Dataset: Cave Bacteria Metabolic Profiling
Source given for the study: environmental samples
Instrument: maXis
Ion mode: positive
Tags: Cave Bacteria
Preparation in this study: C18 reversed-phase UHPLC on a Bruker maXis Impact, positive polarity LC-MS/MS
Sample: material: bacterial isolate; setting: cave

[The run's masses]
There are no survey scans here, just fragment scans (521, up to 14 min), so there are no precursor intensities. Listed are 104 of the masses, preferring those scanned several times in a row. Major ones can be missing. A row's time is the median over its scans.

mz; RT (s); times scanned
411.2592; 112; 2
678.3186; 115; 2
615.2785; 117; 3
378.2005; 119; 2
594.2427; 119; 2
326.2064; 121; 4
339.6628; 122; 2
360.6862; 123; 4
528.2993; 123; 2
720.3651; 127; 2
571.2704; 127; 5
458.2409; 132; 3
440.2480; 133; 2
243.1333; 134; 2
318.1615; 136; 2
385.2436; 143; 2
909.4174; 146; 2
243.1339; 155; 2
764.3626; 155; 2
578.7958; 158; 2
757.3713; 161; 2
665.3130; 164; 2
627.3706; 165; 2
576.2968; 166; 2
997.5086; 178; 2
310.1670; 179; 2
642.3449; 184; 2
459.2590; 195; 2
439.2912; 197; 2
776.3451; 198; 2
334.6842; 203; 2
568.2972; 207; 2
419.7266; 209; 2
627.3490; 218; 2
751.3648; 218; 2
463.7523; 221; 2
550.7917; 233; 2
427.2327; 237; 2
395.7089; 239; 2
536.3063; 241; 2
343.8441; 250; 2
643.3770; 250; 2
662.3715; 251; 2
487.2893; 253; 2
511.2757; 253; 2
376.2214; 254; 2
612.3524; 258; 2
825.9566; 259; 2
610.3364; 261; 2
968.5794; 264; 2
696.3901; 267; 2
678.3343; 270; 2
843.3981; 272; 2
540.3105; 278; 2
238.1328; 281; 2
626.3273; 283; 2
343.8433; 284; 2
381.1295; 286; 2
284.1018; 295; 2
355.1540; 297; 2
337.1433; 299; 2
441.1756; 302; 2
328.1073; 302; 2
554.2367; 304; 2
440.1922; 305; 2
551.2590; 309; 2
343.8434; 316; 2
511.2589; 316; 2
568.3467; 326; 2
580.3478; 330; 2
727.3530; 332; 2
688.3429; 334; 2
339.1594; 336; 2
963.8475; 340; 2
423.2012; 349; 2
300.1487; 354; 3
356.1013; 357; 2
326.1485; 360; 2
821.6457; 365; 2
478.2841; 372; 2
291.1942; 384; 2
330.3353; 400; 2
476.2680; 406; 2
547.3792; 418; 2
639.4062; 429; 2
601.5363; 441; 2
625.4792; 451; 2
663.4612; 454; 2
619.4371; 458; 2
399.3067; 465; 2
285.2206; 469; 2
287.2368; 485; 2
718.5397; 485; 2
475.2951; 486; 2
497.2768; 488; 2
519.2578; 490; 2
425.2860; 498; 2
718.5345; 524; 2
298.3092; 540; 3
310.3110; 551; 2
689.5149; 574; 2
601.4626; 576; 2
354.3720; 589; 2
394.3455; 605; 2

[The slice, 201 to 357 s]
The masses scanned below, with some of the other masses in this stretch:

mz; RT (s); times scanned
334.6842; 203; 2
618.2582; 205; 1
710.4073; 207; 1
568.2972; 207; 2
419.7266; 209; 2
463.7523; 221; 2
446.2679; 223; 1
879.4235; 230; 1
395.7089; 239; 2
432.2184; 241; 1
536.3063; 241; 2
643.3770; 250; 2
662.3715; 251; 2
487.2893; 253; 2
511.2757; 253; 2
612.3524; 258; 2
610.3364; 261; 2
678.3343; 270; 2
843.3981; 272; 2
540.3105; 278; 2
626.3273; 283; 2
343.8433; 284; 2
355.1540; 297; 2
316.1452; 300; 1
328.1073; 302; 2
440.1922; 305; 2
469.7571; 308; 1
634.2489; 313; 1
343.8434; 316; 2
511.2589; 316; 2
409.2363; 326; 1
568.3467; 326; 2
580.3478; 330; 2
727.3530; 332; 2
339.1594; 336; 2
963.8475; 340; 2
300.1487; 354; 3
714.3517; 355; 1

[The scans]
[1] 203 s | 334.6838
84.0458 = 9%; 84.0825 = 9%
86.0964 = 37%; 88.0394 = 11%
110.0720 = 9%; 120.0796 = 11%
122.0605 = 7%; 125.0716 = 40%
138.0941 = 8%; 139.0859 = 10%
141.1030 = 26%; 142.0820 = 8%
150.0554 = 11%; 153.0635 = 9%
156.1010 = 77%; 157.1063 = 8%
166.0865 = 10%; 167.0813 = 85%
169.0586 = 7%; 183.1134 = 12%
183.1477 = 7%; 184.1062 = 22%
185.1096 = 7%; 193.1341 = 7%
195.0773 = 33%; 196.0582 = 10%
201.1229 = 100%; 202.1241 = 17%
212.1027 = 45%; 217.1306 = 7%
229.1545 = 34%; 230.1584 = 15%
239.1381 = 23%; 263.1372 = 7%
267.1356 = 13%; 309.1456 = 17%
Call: By mass alone: 88.0394 C3H6NO2+, 86.0964 C5H12N+, 84.0825 C5H10N+, 84.0458 C4H6NO+. Possible markers: 86.0964 (leucine or isoleucine immonium).

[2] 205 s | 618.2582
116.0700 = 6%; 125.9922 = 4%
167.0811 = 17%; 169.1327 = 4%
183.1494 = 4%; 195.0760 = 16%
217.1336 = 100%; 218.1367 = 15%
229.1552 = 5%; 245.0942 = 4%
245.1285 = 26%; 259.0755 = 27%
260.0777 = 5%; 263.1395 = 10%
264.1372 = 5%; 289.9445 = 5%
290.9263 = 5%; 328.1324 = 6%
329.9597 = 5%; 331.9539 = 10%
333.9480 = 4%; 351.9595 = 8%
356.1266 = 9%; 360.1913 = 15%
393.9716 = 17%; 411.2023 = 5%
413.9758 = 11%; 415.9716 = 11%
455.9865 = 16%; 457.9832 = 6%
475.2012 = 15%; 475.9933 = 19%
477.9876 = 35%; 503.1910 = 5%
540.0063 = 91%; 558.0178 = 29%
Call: Ion C29H40N5O8S+, likely [M+H]+ of C29H39N5O8S; structure open.

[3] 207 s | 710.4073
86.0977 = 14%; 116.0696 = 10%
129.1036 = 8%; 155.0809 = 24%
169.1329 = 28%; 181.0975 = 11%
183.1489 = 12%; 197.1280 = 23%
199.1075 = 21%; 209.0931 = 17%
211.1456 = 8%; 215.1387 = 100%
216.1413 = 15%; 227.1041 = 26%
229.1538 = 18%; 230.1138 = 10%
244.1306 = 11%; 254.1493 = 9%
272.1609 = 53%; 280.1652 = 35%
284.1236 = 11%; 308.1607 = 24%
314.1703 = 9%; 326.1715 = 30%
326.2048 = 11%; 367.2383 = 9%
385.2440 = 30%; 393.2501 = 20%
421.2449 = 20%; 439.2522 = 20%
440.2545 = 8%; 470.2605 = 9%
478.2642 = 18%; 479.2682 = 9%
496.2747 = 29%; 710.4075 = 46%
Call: [M+H]+ of C33H55N7O10; a weak lead is CC(C)CC(NC(=O)C(NC(=O)C1CCCN1C(=O)C(N)CCC(=O)O)C(C)C)C(=O)NCC(=O)N1CCCC1C(=O)NC(C(=O)O)C(C)C or something close to it. Likely class: Polypeptides.
Peak formulas, by exact mass:
- 86.0977: C5H12N+
- 129.1036: C6H13N2O+
- 155.0809: C7H11N2O2+
- 169.1329: C9H17N2O+
- 181.0975: C9H13N2O2+
- 183.1489: C10H19N2O+
- 197.1280: C10H17N2O2+
- 199.1075: C9H15N2O3+
- 209.0931: C10H13N2O3+
- 211.1456: C11H19N2O2+
- 215.1387: C10H19N2O3+
- 229.1538: C11H21N2O3+
- 254.1493: C12H20N3O3+
- 280.1652: C14H22N3O3+
- 710.4075: precursor

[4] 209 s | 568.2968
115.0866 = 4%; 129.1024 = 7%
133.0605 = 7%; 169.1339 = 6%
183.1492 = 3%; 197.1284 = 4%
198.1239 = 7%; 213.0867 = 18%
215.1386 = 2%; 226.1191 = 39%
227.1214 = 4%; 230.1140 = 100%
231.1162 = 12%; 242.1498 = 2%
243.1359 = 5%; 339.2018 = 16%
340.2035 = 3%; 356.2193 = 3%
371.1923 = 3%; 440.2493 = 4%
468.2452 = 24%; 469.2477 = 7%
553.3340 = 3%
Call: Ion C26H42N5O9+, likely [M+H]+ of C26H41N5O9; structure open. Likely class: Polypeptides. This scan alone may not settle the call.
Peak formulas, by exact mass:
- 129.1024: C6H13N2O+
- 133.0605: C4H9N2O3+
- 169.1339: C9H17N2O+
- 197.1284: C10H17N2O2+
- 198.1239: C9H16N3O2+
- 213.0867: C9H13N2O4+
- 226.1191: C10H16N3O3+
- 230.1140: C9H16N3O4+
- 468.2452: C21H34N5O7+ loss of C5H8O2
Candidates for C26H41N5O9 [M+H]+, with the chance of each:
- CC(C)CC(NC(=O)C(NC(=O)C1CCCN1C(=O)C(CCC(=O)O)NC(=O)C1CCC(=O)N1)C(C)C)C(=O)O (in silico) 0.07
- CCC(C)C(NC(=O)C(NC(=O)C1CCCN1C(=O)C(CCC(=O)O)NC(=O)C1CCC(=O)N1)C(C)C)C(=O)O (in silico) 0.03
- something else 0.90

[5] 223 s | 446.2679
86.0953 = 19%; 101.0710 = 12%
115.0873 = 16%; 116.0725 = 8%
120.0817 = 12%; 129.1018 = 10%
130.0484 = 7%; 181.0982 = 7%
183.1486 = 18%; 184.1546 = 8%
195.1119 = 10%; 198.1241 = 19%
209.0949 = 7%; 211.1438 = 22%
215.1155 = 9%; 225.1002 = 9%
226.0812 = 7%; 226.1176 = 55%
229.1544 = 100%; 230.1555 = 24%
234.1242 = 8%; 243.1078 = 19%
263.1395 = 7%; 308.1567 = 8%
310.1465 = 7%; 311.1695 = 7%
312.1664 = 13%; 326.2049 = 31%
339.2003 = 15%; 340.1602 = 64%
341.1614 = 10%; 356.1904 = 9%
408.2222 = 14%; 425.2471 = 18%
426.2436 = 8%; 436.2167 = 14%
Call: By mass alone: 116.0725 C5H10NO2+, 115.0873 C5H11N2O+, 101.0710 C4H9N2O+, 86.0953 C5H12N+. Possible markers: 86.0953 (leucine or isoleucine immonium).

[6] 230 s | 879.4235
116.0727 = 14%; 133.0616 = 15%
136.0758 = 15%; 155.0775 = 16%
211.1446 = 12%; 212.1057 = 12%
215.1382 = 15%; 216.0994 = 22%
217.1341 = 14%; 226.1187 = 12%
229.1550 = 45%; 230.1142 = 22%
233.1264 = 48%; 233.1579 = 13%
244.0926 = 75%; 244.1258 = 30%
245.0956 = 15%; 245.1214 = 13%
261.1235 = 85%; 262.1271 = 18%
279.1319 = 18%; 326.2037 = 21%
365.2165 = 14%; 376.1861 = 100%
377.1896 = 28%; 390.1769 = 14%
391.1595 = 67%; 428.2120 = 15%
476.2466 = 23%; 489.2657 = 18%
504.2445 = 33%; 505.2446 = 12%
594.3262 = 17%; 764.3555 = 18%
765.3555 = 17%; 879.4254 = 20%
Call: Ion C43H59N8O12+, likely [M+H]+ of C43H58N8O12; structure open.
Peak formulas, by exact mass:
- 133.0616: C4H9N2O3+
- 136.0758: C8H10NO+
- 211.1446: C11H19N2O2+
- 217.1341: C13H17N2O+
- 226.1187: C10H16N3O3+
- 229.1550: C11H21N2O3+
- 244.1258: C5H18N5O6+
- 326.2037: C11H28N5O6+
- 879.4254: precursor

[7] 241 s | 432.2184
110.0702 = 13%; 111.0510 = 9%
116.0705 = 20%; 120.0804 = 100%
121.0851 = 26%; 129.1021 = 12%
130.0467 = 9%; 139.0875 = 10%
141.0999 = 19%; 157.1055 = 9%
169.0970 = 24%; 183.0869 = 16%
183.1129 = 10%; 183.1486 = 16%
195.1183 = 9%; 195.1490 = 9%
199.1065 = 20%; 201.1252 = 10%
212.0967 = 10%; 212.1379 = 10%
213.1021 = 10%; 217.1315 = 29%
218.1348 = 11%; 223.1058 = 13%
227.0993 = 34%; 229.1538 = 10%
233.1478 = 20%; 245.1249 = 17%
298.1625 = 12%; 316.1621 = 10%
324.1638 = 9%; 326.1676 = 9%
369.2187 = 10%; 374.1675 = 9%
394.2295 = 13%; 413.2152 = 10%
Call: By mass alone: 116.0705 C5H10NO2+.

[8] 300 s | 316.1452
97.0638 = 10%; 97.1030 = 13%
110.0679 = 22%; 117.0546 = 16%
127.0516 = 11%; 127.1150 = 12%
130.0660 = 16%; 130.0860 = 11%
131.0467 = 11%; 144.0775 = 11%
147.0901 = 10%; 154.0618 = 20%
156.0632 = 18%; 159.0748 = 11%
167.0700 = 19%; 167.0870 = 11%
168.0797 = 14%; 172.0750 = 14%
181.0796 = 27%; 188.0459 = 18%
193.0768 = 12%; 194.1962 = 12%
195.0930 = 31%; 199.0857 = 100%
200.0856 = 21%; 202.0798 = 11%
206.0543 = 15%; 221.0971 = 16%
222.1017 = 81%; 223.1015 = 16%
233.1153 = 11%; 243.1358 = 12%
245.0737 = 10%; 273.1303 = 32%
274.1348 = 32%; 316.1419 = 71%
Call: Mass differences fit C2H2O to 274.1348. By mass alone: 97.1030 C7H13+.

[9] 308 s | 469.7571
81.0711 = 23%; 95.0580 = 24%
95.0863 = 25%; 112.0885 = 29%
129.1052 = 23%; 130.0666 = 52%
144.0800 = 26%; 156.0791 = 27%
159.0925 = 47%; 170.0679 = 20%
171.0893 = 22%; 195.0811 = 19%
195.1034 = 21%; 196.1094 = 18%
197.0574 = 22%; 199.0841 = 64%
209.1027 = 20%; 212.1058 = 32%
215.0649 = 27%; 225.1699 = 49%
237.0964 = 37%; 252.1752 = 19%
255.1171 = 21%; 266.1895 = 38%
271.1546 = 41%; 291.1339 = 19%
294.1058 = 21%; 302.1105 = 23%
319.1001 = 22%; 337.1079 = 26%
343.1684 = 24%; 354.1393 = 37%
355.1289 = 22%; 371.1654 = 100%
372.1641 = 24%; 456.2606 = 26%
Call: By mass alone: 95.0863 C7H11+, 81.0711 C6H9+.

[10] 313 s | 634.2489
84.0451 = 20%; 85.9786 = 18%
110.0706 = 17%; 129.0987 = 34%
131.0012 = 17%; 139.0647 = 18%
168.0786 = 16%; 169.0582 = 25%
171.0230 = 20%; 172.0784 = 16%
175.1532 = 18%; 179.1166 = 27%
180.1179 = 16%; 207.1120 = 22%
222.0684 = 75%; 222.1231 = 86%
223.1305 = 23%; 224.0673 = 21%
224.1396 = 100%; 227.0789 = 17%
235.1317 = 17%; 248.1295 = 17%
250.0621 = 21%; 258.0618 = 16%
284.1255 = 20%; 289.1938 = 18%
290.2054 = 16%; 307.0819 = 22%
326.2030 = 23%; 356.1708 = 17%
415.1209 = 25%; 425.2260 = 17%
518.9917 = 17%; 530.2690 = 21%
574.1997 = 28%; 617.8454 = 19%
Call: Formula candidates: C31H40NO13+ 0.14. By mass alone: 84.0451 C4H6NO+. Possible markers: 84.0451 (glutamate or glutamine fragment).

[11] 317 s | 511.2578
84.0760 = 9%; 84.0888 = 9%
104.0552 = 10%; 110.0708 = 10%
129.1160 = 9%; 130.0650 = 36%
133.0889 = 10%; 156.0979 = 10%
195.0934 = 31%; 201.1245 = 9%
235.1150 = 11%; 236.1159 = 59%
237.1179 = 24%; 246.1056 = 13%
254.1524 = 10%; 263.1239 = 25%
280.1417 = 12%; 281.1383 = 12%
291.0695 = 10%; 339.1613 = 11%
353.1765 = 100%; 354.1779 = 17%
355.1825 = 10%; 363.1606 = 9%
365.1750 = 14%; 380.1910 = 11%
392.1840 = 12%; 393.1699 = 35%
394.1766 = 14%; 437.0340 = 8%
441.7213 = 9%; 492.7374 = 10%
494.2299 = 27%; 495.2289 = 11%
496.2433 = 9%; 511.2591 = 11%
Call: Formula candidates: C24H39N4O6S+ 0.23; C27H35N4O6+ 0.14; C20H39N4O11+ 0.13. Mass differences fit NH3 to 494.2299.

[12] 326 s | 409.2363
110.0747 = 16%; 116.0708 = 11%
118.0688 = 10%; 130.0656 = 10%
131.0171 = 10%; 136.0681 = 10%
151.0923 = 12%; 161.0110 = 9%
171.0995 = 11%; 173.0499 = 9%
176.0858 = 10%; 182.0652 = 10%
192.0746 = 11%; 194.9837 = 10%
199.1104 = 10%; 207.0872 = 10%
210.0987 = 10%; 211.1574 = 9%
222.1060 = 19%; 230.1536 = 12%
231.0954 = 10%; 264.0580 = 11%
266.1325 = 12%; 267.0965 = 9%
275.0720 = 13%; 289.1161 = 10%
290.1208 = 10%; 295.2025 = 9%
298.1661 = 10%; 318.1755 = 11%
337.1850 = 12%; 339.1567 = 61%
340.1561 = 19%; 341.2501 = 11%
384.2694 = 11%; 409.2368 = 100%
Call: Mass differences fit C3H9NO2 to 318.1755. By mass alone: 116.0708 C5H10NO2+.

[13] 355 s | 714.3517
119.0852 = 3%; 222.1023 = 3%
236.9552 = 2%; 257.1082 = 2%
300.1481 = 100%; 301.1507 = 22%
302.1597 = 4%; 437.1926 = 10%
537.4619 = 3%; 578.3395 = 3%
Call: Formula candidates: C31H56NO17+ 0.34; C35H56NO12S+ 0.18; C38H52NO12+ 0.14.

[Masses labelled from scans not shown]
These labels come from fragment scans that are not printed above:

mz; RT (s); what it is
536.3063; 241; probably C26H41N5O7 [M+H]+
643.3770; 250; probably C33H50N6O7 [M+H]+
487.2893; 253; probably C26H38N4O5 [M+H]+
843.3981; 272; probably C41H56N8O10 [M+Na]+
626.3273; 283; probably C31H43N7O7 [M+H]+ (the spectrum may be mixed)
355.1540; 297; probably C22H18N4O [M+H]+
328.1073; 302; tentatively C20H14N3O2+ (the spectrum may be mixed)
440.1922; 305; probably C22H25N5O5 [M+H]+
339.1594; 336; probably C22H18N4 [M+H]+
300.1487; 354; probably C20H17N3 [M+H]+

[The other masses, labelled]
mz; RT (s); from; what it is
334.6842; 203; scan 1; no label
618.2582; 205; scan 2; probably C29H39N5O8S [M+H]+
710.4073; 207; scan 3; tentatively CC(C)CC(NC(=O)C(NC(=O)C1CCCN1C(=O)C(N)CCC(=O)O)C(C)C)C(=O)NCC(=O)N1CCCC1C(=O)NC(C(=O)O)C(C)C or an isomer, C33H55N7O10 [M+H]+
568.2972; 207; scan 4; probably C26H41N5O9 [M+H]+
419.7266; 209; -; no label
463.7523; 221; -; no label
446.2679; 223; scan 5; no label
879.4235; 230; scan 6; probably C43H58N8O12 [M+H]+
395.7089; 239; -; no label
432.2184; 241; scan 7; no label
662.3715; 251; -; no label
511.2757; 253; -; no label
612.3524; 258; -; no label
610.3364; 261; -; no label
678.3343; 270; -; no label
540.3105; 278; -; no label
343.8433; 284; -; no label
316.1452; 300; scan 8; no label
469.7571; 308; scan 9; no label
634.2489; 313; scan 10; no label
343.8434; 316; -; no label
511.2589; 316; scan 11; no label
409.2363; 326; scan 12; no label
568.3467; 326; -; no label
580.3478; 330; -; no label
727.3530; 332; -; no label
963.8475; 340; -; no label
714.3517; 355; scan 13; no label